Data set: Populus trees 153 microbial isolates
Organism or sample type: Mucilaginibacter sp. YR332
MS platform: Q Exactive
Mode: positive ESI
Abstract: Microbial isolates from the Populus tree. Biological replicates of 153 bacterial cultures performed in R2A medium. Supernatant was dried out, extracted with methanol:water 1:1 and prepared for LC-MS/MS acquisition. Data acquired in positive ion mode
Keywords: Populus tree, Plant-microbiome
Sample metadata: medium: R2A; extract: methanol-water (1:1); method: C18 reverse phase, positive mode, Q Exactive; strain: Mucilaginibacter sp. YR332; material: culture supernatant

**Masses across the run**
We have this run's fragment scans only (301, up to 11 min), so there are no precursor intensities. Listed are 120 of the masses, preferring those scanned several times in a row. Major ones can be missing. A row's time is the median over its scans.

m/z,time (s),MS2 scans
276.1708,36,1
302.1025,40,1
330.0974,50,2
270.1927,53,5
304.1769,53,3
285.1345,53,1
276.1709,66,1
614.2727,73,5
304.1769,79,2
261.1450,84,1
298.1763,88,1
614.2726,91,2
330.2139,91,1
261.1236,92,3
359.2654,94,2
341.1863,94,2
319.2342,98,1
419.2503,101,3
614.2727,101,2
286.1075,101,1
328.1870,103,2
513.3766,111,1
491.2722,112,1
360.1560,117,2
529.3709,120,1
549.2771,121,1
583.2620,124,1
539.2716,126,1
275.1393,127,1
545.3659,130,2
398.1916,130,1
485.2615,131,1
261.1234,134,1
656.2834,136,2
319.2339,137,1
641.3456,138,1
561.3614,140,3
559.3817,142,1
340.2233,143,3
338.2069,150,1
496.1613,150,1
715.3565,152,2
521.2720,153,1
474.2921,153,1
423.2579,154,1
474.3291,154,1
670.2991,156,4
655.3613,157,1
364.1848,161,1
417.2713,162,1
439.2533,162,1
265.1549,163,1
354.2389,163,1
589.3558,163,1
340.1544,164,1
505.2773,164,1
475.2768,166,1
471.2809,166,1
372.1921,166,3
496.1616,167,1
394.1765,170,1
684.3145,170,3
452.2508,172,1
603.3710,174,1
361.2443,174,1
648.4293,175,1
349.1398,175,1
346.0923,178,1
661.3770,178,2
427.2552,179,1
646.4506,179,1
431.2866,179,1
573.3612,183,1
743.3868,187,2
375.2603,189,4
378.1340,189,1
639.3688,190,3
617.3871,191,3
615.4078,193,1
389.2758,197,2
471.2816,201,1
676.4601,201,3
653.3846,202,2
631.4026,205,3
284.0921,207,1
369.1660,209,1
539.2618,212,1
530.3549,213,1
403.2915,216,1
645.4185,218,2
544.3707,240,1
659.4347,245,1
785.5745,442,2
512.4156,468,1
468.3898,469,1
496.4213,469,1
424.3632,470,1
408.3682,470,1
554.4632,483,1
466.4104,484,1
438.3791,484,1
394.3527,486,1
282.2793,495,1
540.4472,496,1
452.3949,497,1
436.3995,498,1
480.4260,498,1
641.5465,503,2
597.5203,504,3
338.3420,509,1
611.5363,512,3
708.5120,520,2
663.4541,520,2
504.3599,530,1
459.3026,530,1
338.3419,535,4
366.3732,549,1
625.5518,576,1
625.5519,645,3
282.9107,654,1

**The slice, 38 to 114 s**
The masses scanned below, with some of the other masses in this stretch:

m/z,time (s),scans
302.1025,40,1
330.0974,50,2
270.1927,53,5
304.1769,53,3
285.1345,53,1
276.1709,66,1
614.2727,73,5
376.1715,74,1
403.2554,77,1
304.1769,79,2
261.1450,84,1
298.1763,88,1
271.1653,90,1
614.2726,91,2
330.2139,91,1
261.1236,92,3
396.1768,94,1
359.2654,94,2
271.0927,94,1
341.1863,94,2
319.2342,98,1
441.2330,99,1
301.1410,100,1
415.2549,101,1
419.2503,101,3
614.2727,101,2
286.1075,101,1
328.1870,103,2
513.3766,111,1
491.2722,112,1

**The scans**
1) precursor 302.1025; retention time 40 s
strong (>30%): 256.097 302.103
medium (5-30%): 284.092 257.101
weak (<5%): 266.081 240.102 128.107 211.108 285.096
Ion C16H16NO5+, likely [M+H]+ of C16H15NO5; structure open.
Peaks: 256.097: C15H14NO3+ (loss of CH2O2); 284.092: C16H14NO4+ (loss of H2O); 302.103: precursor

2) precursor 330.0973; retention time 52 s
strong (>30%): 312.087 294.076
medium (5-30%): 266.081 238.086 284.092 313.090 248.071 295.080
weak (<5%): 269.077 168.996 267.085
Ion C17H16NO6+, likely [M+H]+ of C17H15NO6; structure open.
Peaks: 238.086: C15H12NO2+ (loss of C2H4O4); 248.071: C16H10NO2+; 266.081: C16H12NO3+ (loss of CH2O2 + H2O); 284.092: C16H14NO4+ (loss of CH2O2); 294.076: C17H12NO4+ (loss of 2 H2O); 312.087: C17H14NO5+ (loss of H2O)

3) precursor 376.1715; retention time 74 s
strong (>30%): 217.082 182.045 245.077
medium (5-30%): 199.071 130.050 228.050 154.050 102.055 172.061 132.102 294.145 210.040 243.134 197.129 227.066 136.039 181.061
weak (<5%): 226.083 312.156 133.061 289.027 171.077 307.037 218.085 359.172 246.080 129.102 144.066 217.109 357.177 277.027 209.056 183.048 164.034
Ion C15H26N3O8+, likely [M+H]+ of C15H25N3O8; structure open.
Peaks: 102.055: C4H8NO2+; 130.050: C5H8NO3+; 132.102: C6H14NO2+; 133.061: C4H9N2O3+; 136.039: C7H6NO2+; 154.050: C7H8NO3+; 172.061: C7H10NO4+; 181.061: C8H9N2O3+ (loss of C7H17NO5); 182.045: C8H8NO4+ (loss of C7H18N2O4); 197.129: C10H17N2O2+ (loss of C5H9NO6); 199.071: C8H11N2O4+ (loss of C7H15NO4); 217.082: C8H13N2O5+ (loss of C7H13NO3); 226.083: C9H12N3O4+ (loss of C6H14O4); 227.066: C9H11N2O5+ (loss of C6H15NO3); 228.050: C9H10NO6+ (loss of C6H16N2O2); 243.134: C11H19N2O4+ (loss of C4H7NO4); 245.077: C9H13N2O6+ (loss of C6H13NO2); 294.145: C14H20N3O4+; 312.156: C14H22N3O5+ (loss of CH2O2 + H2O)

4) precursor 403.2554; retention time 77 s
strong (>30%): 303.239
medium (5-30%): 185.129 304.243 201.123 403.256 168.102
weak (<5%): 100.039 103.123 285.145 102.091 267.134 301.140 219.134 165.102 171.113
Ion C18H35N4O6+, likely [M+H]+ of C18H34N4O6; structure open. Likely class: Fatty Acyls.
Peaks: 100.039: C4H6NO2+; 168.102: C9H14NO2+; 185.129: C9H17N2O2+; 201.123: C9H17N2O3+; 303.239: C14H31N4O3+ (loss of C4H4O3); 403.256: precursor
Ranked candidates for C18H34N4O6 [M+H]+: 5% NCCCCCNC(=O)CCC(=O)NCCCCCN(O)C(=O)CCC(=O)O (in silico); 4% NCCCCCN(O)C(=O)CCC(=O)NCCCCCN(O)C(=O)CCC=O; 4% NCCCCCNC(=O)CCC(=O)N(O)CCCCCNC(=O)CCC(=O)O (in silico); 87% other

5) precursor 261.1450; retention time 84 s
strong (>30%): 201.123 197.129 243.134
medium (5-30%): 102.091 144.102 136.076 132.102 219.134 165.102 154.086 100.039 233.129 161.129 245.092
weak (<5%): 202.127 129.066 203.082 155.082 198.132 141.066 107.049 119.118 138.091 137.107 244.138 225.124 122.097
Ion C11H21N2O5+, likely [M+H]+ of C11H20N2O5; structure open. Likely class: Fatty Acyls.
Peaks: 100.039: C4H6NO2+ (loss of C7H15NO3); 102.091: C5H12NO+ (loss of C6H9NO4); 132.102: C6H14NO2+ (loss of C5H7NO3); 136.076: C8H10NO+; 144.102: C7H14NO2+ (loss of C4H7NO3); 154.086: C8H12NO2+ (loss of C3H9NO3); 161.129: C7H17N2O2+ (loss of C4H4O3); 165.102: C9H13N2O+; 197.129: C10H17N2O2+ (loss of CH2O2 + H2O); 201.123: C9H17N2O3+ (loss of C2H4O2); 219.134: C9H19N2O4+ (loss of C2H2O); 243.134: C11H19N2O4+ (loss of H2O)
Ranked candidates for C11H20N2O5 [M+H]+: 20% CC(=O)N(O)CCCCCNC(=O)CCC(=O)O (in silico); 80% other

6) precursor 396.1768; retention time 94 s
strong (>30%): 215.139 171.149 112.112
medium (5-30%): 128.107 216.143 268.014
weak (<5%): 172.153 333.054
Ranked ion formulas (unconfirmed): C18H26N3O7+, score 0.66. Top candidate: [M+H]+ of C18H25N3O7. Assuming C18H26N3O7+: assigned ions: 215.139 C10H19N2O3+, 171.149 C9H19N2O+, 128.107 C7H14NO+, 112.112 C7H14N+.

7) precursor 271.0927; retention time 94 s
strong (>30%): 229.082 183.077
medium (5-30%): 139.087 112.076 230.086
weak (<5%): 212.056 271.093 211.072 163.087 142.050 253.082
Ion C11H15N2O6+, likely [M+H]+ of C11H14N2O6; structure open. Likely class: Carboxylic acids and derivatives.
Peaks: 112.076: C6H10NO+ (loss of C5H5NO5); 139.087: C7H11N2O+ (loss of C4H4O5); 183.077: C8H11N2O3+ (loss of C3H4O3); 212.056: C9H10NO5+ (loss of C2H5NO); 229.082: C9H13N2O5+ (loss of C2H2O); 271.093: precursor

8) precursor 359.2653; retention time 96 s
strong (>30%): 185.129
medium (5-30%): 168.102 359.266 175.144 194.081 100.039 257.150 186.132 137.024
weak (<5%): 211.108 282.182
Best ion formula, uncertain: C17H35N4O4+.
Peaks: 100.039: C4H6NO2+; 137.024: C7H5O3+; 168.102: C9H14NO2+ (loss of C8H21N3O2); 175.144: C8H19N2O2+ (loss of C9H16N2O2); 185.129: C9H17N2O2+ (loss of C8H18N2O2); 194.081: C10H12NO3+; 257.150: C12H21N2O4+ (loss of C5H14N2); 359.266: precursor

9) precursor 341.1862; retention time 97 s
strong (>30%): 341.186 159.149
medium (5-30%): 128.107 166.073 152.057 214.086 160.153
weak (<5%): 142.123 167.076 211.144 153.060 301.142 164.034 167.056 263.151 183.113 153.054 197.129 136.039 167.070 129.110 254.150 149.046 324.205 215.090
Best ion formula, uncertain: C20H25N2O3+.
Peaks: 128.107: C7H14NO+; 142.123: C8H16NO+ (loss of C12H9NO2); 159.149: C8H19N2O+ (loss of C12H6O2); 164.034: C8H6NO3+ (loss of C12H19N); 211.144: C11H19N2O2+ (loss of C9H6O); 214.086: C13H12NO2+ (loss of C7H13NO); 341.186: precursor

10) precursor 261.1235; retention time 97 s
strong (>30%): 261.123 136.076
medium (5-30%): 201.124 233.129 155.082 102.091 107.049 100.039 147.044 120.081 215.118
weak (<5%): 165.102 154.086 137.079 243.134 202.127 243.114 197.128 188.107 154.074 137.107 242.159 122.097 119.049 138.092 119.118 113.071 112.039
Ion formula C14H17N2O3+; adduct and structure open. Likely class: Carboxylic acids and derivatives.
Peaks: 100.039: C4H6NO2+ (loss of C10H11NO); 102.091: C5H12NO+ (loss of C9H5NO2); 107.049: C7H7O+ (loss of C7H10N2O2); 120.081: C8H10N+ (loss of C6H7NO3); 136.076: C8H10NO+ (loss of C6H7NO2); 147.044: C9H7O2+ (loss of C5H10N2O); 154.086: C8H12NO2+ (loss of C6H5NO); 155.082: C7H11N2O2+ (loss of C7H6O); 165.102: C9H13N2O+ (loss of C5H4O2); 215.118: C13H15N2O+ (loss of CH2O2); 233.129: C13H17N2O2+ (loss of CO); 261.123: precursor

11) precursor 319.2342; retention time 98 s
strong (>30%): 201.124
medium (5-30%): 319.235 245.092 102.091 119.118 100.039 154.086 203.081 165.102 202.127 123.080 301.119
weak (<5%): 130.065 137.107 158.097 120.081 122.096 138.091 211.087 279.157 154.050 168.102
Ranked ion formulas (unconfirmed): C14H31N4O4+, score 0.13. Low-mass fragments fit 154.086 C8H12NO2+, 123.080 C8H11O+, 119.118 C5H15N2O+, 102.091 C5H12NO+, 100.039 C4H6NO2+.

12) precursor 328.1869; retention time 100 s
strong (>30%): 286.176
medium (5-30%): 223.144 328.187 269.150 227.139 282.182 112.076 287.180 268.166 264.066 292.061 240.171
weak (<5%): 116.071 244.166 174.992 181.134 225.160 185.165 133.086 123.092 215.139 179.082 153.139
Ion C15H26N3O5+, likely [M+H]+ of C15H25N3O5; structure open.
Peaks: 112.076: C6H10NO+; 116.071: C5H10NO2+; 223.144: C12H19N2O2+ (loss of C3H7NO3); 227.139: C11H19N2O3+ (loss of C4H7NO2); 240.171: C12H22N3O2+ (loss of C3H4O3); 244.166: C11H22N3O3+ (loss of C4H4O2); 268.166: C13H22N3O3+ (loss of C2H4O2); 269.150: C13H21N2O4+ (loss of C2H5NO); 282.182: C14H24N3O3+ (loss of CH2O2); 286.176: C13H24N3O4+ (loss of C2H2O); 328.187: precursor

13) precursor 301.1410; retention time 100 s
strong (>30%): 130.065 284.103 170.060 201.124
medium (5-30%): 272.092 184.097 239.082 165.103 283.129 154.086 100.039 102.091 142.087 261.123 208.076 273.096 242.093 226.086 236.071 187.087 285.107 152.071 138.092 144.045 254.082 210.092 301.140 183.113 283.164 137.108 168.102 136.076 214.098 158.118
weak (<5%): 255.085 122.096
Best ion formula, uncertain: C13H21N2O6+. This scan alone may not settle the call.
Peaks: 100.039: C4H6NO2+; 102.091: C5H12NO+ (loss of C8H9NO5); 122.096: C8H12N+ (loss of C5H9NO6); 130.065: C9H8N+; 136.076: C8H10NO+ (loss of C5H11NO5); 137.108: C8H13N2+ (loss of C5H8O6); 138.092: C8H12NO+ (loss of C5H9NO5); 142.087: C7H12NO2+ (loss of C6H9NO4); 144.045: C9H6NO+; 152.071: C8H10NO2+ (loss of C5H11NO4); 154.086: C8H12NO2+ (loss of C5H9NO4); 158.118: C8H16NO2+ (loss of C5H5NO4); 165.103: C9H13N2O+ (loss of C4H8O5); 168.102: C9H14NO2+ (loss of C4H7NO4); 170.060: C11H8NO+; 183.113: C9H15N2O2+ (loss of C4H6O4); 184.097: C9H14NO3+ (loss of C4H7NO3); 187.087: C11H11N2O+; 201.124: C9H17N2O3+ (loss of C4H4O3); 283.129: C13H19N2O5+ (loss of H2O); 301.140: precursor

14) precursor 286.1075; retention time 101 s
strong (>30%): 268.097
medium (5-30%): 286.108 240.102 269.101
Ion C16H16NO4+, likely [M+H]+ of C16H15NO4; structure open.
Peaks: 240.102: C15H14NO2+ (loss of CH2O2); 268.097: C16H14NO3+ (loss of H2O); 286.108: precursor
Ranked candidates for C16H15NO4 [M+H]+: 38% Coumarin 343, O=C(O)c1cc2cc3c4c(c2oc1=O)CCCN4CCC3; 3% Colletopyrandione, Cc1oc(=O)c(C2=Nc3ccccc3C2(C)O)c(O)c1C; 59% other

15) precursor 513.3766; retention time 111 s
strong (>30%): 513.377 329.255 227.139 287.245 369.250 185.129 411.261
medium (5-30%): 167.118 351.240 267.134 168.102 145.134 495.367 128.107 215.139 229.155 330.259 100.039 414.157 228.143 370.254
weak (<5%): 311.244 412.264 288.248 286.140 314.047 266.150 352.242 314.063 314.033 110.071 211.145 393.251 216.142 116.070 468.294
[M+H]+ of C25H48N6O5; best candidate, uncertain: CC(=O)NCCCCCNC(=O)CCC(=O)NCCCCCNC(=O)CCC(=O)NCCCCCN. Likely class: Carboxylic acids and derivatives.
Peaks: 100.039: C4H6NO2+; 110.071: C5H8N3+; 116.070: C5H10NO2+; 128.107: C7H14NO+; 145.134: C7H17N2O+; 167.118: C9H15N2O+; 168.102: C9H14NO2+; 185.129: C9H17N2O2+; 211.145: C11H19N2O2+; 215.139: C10H19N2O3+; 227.139: C11H19N2O3+; 229.155: C11H21N2O3+; 266.150: C13H20N3O3+; 267.134: C13H19N2O4+; 286.140: C12H20N3O5+; 287.245: C14H31N4O2+; 311.244: C16H31N4O2+; 329.255: C16H33N4O3+ (loss of C9H16N2O2); 351.240: C18H31N4O3+ (loss of C7H18N2O2); 369.250: C18H33N4O4+ (loss of C7H16N2O); 411.261: C20H35N4O5+ (loss of C5H14N2); 495.367: C25H47N6O4+ (loss of H2O); 513.377: precursor
Ranked candidates for C25H48N6O5 [M+H]+: 57% CC(=O)NCCCCCNC(=O)CCC(=O)NCCCCCNC(=O)CCC(=O)NCCCCCN; 43% other

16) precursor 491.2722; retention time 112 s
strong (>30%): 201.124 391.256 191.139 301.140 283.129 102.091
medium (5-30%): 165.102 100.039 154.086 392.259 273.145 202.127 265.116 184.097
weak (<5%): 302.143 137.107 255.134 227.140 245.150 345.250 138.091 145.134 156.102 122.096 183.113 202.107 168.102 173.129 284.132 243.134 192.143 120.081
Ion C21H39N4O9+, likely [M+H]+ of C21H38N4O9; structure open. Likely class: Fatty Acyls.
Peaks: 100.039: C4H6NO2+; 102.091: C5H12NO+; 137.107: C8H13N2+; 154.086: C8H12NO2+; 165.102: C9H13N2O+; 184.097: C9H14NO3+; 191.139: C8H19N2O3+; 201.124: C9H17N2O3+; 255.134: C12H19N2O4+; 273.145: C12H21N2O5+; 283.129: C13H19N2O5+; 301.140: C13H21N2O6+ (loss of C8H18N2O3); 391.256: C17H35N4O6+ (loss of C4H4O3)

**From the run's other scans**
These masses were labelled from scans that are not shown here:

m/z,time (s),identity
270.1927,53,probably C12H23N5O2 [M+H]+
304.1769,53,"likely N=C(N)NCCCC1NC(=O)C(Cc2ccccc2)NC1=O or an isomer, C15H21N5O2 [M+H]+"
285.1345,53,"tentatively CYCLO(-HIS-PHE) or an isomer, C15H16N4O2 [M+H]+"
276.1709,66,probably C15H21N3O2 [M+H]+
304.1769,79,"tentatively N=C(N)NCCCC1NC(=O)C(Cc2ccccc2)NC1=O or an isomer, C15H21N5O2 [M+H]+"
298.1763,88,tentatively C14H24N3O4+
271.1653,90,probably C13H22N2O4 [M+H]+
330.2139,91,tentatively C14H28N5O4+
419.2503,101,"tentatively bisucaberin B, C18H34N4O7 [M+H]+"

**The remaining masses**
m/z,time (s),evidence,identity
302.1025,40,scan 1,probably C16H15NO5 [M+H]+
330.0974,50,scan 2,probably C17H15NO6 [M+H]+
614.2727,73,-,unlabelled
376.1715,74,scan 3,probably C15H25N3O8 [M+H]+
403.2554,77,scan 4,probably C18H34N4O6 [M+H]+
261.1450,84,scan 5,probably C11H20N2O5 [M+H]+
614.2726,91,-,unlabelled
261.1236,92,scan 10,C14H17N2O3+
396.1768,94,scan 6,unlabelled
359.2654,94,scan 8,tentatively C17H35N4O4+
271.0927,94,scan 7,probably C11H14N2O6 [M+H]+
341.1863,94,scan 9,tentatively C20H25N2O3+
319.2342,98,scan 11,unlabelled
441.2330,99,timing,probably [M+Na]+ of the molecule that gives 419.2503 (tentatively bisucaberin B)
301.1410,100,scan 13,tentatively C13H21N2O6+
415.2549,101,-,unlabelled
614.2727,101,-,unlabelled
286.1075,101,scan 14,probably C16H15NO4 [M+H]+
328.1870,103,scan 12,probably C15H25N3O5 [M+H]+
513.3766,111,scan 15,"tentatively CC(=O)NCCCCCNC(=O)CCC(=O)NCCCCCNC(=O)CCC(=O)NCCCCCN, C25H48N6O5 [M+H]+, usually a lab contaminant"
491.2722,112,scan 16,probably C21H38N4O9 [M+H]+

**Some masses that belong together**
- At 101 s, 2 masses probably come from one molecule, tentatively bisucaberin B (C18H34N4O7): 419.2503 [M+H]+ and 441.2330 [M+Na]+.